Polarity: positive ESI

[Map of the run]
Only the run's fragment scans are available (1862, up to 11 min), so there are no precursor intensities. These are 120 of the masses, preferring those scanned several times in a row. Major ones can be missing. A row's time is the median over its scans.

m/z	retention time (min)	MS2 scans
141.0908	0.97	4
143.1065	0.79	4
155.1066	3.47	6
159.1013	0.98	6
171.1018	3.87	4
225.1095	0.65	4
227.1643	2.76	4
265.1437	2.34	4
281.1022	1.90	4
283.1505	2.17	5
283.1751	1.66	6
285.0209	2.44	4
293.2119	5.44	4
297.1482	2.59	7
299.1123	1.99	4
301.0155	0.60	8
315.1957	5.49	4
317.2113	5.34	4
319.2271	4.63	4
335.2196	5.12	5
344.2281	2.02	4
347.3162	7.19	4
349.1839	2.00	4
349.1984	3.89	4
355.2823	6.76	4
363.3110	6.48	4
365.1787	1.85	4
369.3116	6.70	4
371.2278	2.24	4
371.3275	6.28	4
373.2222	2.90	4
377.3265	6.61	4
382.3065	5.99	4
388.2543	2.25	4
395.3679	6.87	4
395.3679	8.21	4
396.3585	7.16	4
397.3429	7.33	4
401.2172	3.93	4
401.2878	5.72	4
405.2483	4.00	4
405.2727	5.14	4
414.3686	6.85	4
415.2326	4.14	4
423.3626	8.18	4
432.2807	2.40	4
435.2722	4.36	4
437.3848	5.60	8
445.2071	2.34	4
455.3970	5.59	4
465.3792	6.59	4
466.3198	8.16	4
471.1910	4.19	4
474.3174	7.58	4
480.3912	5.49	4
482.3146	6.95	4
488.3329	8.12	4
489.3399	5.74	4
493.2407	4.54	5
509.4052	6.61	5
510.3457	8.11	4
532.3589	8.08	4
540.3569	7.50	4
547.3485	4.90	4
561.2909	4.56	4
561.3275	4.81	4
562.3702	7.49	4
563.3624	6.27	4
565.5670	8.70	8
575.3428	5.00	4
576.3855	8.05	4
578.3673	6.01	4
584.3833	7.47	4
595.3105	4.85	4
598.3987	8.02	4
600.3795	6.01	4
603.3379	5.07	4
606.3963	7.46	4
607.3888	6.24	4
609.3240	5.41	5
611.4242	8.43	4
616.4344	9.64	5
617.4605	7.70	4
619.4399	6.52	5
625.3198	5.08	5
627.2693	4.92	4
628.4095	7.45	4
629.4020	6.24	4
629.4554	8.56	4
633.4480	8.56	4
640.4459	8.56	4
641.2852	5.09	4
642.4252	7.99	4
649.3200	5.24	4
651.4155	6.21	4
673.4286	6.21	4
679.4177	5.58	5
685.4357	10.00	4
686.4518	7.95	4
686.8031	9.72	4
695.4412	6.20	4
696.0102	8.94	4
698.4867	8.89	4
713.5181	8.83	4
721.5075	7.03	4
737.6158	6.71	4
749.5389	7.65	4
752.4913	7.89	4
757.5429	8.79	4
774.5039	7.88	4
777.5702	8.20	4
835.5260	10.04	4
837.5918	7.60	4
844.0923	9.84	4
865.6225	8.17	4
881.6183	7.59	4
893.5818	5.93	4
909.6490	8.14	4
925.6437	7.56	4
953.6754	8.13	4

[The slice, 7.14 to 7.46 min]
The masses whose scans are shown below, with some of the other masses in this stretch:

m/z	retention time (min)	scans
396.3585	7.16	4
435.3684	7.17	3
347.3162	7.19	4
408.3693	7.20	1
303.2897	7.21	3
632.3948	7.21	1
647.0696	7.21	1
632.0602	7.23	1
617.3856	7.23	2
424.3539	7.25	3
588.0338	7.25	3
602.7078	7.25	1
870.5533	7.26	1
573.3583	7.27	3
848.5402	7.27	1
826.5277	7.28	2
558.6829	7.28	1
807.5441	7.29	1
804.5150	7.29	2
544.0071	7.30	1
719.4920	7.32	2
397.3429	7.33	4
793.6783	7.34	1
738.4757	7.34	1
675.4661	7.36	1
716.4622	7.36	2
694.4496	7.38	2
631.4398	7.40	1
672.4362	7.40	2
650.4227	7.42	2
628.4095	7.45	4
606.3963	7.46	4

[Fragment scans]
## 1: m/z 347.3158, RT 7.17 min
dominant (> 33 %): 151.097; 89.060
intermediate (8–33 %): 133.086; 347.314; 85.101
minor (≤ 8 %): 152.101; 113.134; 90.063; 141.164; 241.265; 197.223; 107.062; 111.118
Likely 2-[2-(2-tetradecoxyethoxy)ethoxy]ethanol, CCCCCCCCCCCCCCOCCOCCOCCO or a close isomer (C20H42O4, [M+H]+). Class: Organooxygen compounds.
Peaks:
- 85.101: C6H13+
- 151.097: C6H15O4+
- 347.314: C20H43O4+ precursor

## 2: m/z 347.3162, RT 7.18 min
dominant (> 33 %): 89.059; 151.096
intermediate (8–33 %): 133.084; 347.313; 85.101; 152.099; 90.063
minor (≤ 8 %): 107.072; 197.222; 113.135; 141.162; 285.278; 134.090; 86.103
Likely formula C20H42O4 ([M+H]+, ion C20H43O4+). This scan alone may not settle the call.
Peaks:
- 85.101: C6H13+
- 151.096: C6H15O4+
- 347.313: C20H43O4+ precursor
Possible structures for C20H42O4 [M+H]+ (probability):
- 2-[2-(2-tetradecoxyethoxy)ethoxy]ethanol, CCCCCCCCCCCCCCOCCOCCOCCO (0.34)
- 2-[2-(2-tetradecan-5-yloxyethoxy)ethoxy]ethanol, CCCCCCCCCC(CCCC)OCCOCCOCCO (0.03)
- none of these (0.63)

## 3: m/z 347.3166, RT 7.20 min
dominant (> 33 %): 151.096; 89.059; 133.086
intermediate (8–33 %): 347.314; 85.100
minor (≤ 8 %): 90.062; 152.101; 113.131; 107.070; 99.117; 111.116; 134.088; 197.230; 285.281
Likely 2-[2-(2-tetradecoxyethoxy)ethoxy]ethanol, CCCCCCCCCCCCCCOCCOCCOCCO or a close isomer (C20H42O4, [M+H]+). Class: Organooxygen compounds.
Peaks:
- 85.100: C6H13+
- 99.117: C7H15+
- 107.070: C4H11O3+
- 151.096: C6H15O4+
- 347.314: C20H43O4+ precursor

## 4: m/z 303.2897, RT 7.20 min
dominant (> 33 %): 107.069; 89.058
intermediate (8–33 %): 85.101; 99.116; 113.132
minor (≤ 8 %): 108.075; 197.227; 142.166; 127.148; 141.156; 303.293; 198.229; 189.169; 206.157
Ion formula probably C18H39O3+. This scan alone may not settle the call.
Peaks:
- 85.101: C6H13+
- 99.116: C7H15+
- 107.069: C4H11O3+
- 113.132: C8H17+
Possible structures for C18H38O3 [M+H]+ (probability):
- 2-(2-tetradecoxyethoxy)ethanol, CCCCCCCCCCCCCCOCCOCCO (0.10)
- 2-methoxy-3-tetradecoxypropan-1-ol, CCCCCCCCCCCCCCOCC(CO)OC (0.06)
- 2-(2-tetradecan-4-yloxyethoxy)ethanol, CCCCCCCCCCC(CCC)OCCOCCO (0.05)
- 2-(2-tetradecan-7-yloxyethoxy)ethanol, CCCCCCCC(CCCCCC)OCCOCCO (0.03)
- 2-[2-(8-ethyldodecan-6-yloxy)ethoxy]ethanol, CCCCCC(CC(CC)CCCC)OCCOCCO (0.03)
- none of these (0.73)

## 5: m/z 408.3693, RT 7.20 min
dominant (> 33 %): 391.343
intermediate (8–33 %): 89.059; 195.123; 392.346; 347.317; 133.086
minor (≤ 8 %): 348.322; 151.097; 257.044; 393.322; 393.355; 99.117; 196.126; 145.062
Tentatively 2-[2-[2-(2-tetradecoxyethoxy)ethoxy]ethoxy]ethanol, CCCCCCCCCCCCCCOCCOCCOCCOCCO or a related isomer (C22H46O5, [M+NH4]+). Class: Organooxygen compounds.
Peaks:
- 151.097: C6H15O4+
- 195.123: C8H19O5+
- 391.343: C22H47O5+

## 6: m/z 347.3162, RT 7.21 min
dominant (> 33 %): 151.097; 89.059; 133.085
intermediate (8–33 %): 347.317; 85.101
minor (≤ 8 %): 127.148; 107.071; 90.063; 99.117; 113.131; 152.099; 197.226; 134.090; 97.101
The ion is C20H43O4+.
Peaks:
- 85.101: C6H13+
- 99.117: C7H15+
- 107.071: C4H11O3+
- 127.148: C9H19+
- 151.097: C6H15O4+
- 347.317: C20H43O4+ precursor

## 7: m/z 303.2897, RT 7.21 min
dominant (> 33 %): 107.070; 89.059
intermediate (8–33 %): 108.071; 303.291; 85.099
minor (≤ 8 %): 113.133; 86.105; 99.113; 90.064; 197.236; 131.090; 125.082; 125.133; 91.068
Ion formula probably C18H39O3+. This scan alone may not settle the call.
Peaks:
- 107.070: C4H11O3+
- 113.133: C8H17+
- 303.291: C18H39O3+ precursor
Possible structures for C18H38O3 [M+H]+ (probability):
- 2-(2-tetradecoxyethoxy)ethanol, CCCCCCCCCCCCCCOCCOCCO (0.10)
- 2-methoxy-3-tetradecoxypropan-1-ol, CCCCCCCCCCCCCCOCC(CO)OC (0.06)
- 2-(2-tetradecan-4-yloxyethoxy)ethanol, CCCCCCCCCCC(CCC)OCCOCCO (0.05)
- 2-(2-tetradecan-7-yloxyethoxy)ethanol, CCCCCCCC(CCCCCC)OCCOCCO (0.03)
- 2-[2-(8-ethyldodecan-6-yloxy)ethoxy]ethanol, CCCCCC(CC(CC)CCCC)OCCOCCO (0.03)
- none of these (0.73)

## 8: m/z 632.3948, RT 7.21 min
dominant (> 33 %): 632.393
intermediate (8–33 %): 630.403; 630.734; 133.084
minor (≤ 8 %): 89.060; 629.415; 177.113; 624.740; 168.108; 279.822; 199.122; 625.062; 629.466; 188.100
Small ions: 89.060 C4H9O2+. Possible markers: 89.060 (polyethylene glycol unit).

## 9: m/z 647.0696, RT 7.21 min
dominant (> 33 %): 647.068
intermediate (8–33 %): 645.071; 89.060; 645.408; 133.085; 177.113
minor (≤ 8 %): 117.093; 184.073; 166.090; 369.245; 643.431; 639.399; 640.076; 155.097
Small ions: 89.060 C4H9O2+. Possible markers: 89.060 (polyethylene glycol unit).

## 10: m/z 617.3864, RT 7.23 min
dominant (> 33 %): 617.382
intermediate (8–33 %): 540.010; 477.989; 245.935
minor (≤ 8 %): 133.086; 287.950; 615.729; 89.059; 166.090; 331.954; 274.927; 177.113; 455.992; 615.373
Small ions: 133.086 C6H13O3+, 89.059 C4H9O2+. Possible markers: 133.086 (polyethylene glycol unit), 89.059 (polyethylene glycol unit).

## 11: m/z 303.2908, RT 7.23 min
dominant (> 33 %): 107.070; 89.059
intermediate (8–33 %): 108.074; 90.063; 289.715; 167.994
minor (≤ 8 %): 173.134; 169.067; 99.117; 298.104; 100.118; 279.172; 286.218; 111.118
Ion formula probably C18H39O3+. This scan alone may not settle the call.
Peaks:
- 99.117: C7H15+
- 107.070: C4H11O3+
Possible structures for C18H38O3 [M+H]+ (probability):
- 2-(2-tetradecoxyethoxy)ethanol, CCCCCCCCCCCCCCOCCOCCO (0.09)
- 2-methoxy-3-tetradecoxypropan-1-ol, CCCCCCCCCCCCCCOCC(CO)OC (0.05)
- 2-(2-tetradecan-4-yloxyethoxy)ethanol, CCCCCCCCCCC(CCC)OCCOCCO (0.04)
- 2-(2-tetradecan-7-yloxyethoxy)ethanol, CCCCCCCC(CCCCCC)OCCOCCO (0.03)
- 2-[2-(8-ethyldodecan-6-yloxy)ethoxy]ethanol, CCCCCC(CC(CC)CCCC)OCCOCCO (0.03)
- none of these (0.76)

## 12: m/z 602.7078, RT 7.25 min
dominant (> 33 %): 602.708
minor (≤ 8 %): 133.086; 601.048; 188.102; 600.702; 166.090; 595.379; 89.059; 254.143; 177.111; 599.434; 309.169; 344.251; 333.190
Small ions: 133.086 C6H13O3+. Possible markers: 133.086 (polyethylene glycol unit).

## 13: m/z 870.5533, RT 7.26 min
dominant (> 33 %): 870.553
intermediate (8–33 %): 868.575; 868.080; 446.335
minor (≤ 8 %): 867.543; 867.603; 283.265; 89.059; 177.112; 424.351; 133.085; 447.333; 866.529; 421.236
Small ions: 89.059 C4H9O2+. Possible markers: 89.059 (polyethylene glycol unit).

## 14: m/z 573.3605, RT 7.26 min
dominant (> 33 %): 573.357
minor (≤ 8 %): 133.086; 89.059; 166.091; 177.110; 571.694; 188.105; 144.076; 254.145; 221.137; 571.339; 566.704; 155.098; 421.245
Small ions: 144.076 C5H10N3O2+, 133.086 C6H13O3+, 89.059 C4H9O2+. Possible markers: 133.086 (polyethylene glycol unit), 89.059 (polyethylene glycol unit).

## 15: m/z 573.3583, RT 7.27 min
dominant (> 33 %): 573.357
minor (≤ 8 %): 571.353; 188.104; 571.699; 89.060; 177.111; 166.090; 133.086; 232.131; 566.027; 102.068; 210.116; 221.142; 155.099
Small ions: 133.086 C6H13O3+, 89.060 C4H9O2+. Possible markers: 133.086 (polyethylene glycol unit), 89.060 (polyethylene glycol unit).

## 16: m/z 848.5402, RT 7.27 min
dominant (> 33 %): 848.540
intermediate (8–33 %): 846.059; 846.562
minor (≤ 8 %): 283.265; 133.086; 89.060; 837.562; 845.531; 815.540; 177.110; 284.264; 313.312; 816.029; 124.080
Small ions: 133.086 C6H13O3+, 89.060 C4H9O2+. Possible markers: 133.086 (polyethylene glycol unit).

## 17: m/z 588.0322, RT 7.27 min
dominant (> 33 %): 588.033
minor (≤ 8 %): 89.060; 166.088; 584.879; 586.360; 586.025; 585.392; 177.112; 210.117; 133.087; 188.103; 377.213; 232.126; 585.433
Small ions: 89.060 C4H9O2+. Possible markers: 89.060 (polyethylene glycol unit).

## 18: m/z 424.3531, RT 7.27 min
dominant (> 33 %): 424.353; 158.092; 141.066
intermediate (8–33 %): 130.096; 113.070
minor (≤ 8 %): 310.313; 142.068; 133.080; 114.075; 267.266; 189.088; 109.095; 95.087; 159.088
The ion is C24H46N3O3+. This scan alone may not settle the call.
Peaks:
- 113.070: C5H9N2O+
- 141.066: C6H9N2O2+
- 158.092: C6H12N3O2+
- 424.353: C24H46N3O3+ precursor

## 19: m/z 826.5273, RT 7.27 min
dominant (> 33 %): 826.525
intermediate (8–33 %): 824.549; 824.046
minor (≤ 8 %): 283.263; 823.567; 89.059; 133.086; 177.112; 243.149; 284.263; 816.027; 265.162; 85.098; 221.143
Small ions: 133.086 C6H13O3+, 89.059 C4H9O2+. Possible markers: 133.086 (polyethylene glycol unit), 89.059 (polyethylene glycol unit).

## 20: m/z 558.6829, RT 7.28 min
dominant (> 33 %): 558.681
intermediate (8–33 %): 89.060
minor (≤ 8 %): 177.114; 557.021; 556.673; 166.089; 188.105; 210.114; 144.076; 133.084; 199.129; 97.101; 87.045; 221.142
Small ions: 144.076 C5H10N3O2+, 97.101 C7H13+, 89.060 C4H9O2+, 87.045 C4H7O2+. Possible markers: 89.060 (polyethylene glycol unit).

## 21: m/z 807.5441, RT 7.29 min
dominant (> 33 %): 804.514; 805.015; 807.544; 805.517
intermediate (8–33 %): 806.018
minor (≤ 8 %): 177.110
Ion formula probably C40H80NaO14+. This ion alone may not settle the call.

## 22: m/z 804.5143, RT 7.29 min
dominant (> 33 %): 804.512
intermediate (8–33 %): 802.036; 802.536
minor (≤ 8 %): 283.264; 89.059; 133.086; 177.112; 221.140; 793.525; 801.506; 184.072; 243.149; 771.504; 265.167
Small ions: 133.086 C6H13O3+, 89.059 C4H9O2+.

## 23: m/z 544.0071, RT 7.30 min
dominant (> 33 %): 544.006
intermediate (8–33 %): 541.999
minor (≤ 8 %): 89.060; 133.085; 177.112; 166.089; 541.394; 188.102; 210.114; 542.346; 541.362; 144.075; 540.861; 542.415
Small ions: 89.060 C4H9O2+. Possible markers: 89.060 (polyethylene glycol unit).

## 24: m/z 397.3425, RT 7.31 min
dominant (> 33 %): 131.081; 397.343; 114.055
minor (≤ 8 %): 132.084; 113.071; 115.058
Ion formula probably C23H45N2O3+.
Peaks:
- 113.071: C5H9N2O+
- 114.055: C5H8NO2+
- 131.081: C5H11N2O2+
- 397.343: C23H45N2O3+ precursor

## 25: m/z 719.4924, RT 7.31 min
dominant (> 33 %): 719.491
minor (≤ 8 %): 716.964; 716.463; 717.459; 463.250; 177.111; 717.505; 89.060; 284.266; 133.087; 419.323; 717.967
Ion formula probably C36H72NaO12+.

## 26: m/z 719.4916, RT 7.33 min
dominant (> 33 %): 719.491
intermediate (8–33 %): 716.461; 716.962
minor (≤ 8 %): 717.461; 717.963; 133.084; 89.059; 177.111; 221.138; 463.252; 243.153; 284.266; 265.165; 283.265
Ion formula probably C36H72NaO12+.

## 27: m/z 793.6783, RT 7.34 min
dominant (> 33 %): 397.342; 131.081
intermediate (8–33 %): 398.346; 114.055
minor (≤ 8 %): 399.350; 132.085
Ion formula probably C46H89N4O6+. This ion alone may not settle the call.
Peaks:
- 114.055: C5H8NO2+
- 131.081: C5H11N2O2+
- 397.342: C23H45N2O3+

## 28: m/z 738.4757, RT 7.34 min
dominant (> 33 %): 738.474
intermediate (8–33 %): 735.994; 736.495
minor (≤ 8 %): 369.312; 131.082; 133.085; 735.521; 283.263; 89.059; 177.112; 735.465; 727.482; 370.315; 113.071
Small ions: 131.082 C5H11N2O2+, 113.071 C5H9N2O+.

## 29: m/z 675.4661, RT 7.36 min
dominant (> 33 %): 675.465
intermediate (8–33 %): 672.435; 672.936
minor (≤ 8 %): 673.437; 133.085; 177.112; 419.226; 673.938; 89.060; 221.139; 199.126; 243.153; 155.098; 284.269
Ion formula probably C34H68NaO11+.

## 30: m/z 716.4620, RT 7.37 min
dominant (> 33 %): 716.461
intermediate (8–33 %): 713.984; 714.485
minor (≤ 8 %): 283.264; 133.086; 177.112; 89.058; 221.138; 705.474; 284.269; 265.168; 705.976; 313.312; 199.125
Ion formula probably C34H70NO12S+. This scan alone may not settle the call.

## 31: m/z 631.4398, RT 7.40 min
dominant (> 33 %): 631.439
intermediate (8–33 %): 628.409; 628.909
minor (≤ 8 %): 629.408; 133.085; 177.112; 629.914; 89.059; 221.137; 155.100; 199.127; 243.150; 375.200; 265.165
Ion formula probably C32H64NaO10+.

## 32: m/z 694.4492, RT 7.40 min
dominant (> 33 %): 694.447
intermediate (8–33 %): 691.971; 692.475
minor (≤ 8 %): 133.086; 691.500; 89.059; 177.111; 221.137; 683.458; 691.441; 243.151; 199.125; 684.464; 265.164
Small ions: 133.086 C6H13O3+, 89.059 C4H9O2+. Possible markers: 133.086 (polyethylene glycol unit), 89.059 (polyethylene glycol unit).

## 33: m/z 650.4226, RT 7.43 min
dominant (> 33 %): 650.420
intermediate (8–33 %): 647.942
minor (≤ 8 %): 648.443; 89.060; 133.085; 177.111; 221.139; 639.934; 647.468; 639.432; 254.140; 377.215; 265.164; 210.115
Small ions: 89.060 C4H9O2+. Possible markers: 89.060 (polyethylene glycol unit).

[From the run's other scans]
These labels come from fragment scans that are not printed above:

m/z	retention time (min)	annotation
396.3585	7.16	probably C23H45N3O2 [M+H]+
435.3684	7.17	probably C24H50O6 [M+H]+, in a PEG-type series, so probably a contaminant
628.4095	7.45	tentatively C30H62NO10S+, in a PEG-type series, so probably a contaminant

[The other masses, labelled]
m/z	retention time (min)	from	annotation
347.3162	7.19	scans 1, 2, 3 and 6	likely 2-[2-(2-tetradecoxyethoxy)ethoxy]ethanol or an isomer, C20H42O4 [M+H]+, usually a lab contaminant
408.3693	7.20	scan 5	tentatively 2-[2-[2-(2-tetradecoxyethoxy)ethoxy]ethoxy]ethanol or an isomer, C22H46O5 [M+NH4]+, usually a lab contaminant
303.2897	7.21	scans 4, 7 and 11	tentatively C18H39O3+
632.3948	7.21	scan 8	no label
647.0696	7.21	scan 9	no label
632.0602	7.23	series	probably an ethoxylated polymer, one of a series 44.026 Da apart in neutral mass
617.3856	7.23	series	probably an ethoxylated polymer, one of a series 44.026 Da apart in neutral mass
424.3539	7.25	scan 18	probably C24H46N3O3+
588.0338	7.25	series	probably an ethoxylated polymer, one of a series 44.026 Da apart in neutral mass
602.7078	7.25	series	probably an ethoxylated polymer, one of a series 44.026 Da apart in neutral mass
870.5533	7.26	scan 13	no label
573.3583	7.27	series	probably an ethoxylated polymer, one of a series 44.026 Da apart in neutral mass
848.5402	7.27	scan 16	no label
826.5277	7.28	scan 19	no label
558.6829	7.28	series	probably an ethoxylated polymer, one of a series 44.026 Da apart in neutral mass
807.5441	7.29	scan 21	tentatively C40H80NaO14+
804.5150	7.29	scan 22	no label
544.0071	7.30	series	probably an ethoxylated polymer, one of a series 44.026 Da apart in neutral mass
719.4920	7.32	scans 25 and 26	tentatively C36H72NaO12+
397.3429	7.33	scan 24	tentatively C23H45N2O3+
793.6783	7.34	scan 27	tentatively C46H89N4O6+
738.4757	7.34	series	probably an ethoxylated polymer, one of a series 44.026 Da apart in neutral mass
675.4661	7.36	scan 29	tentatively C34H68NaO11+
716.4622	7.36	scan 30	tentatively C34H70NO12S+, in a PEG-type series, so probably a contaminant
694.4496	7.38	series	probably an ethoxylated polymer, one of a series 44.026 Da apart in neutral mass
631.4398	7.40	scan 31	tentatively C32H64NaO10+
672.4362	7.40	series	probably an ethoxylated polymer, one of a series 44.026 Da apart in neutral mass
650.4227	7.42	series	probably an ethoxylated polymer, one of a series 44.026 Da apart in neutral mass
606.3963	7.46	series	probably an ethoxylated polymer, one of a series 44.026 Da apart in neutral mass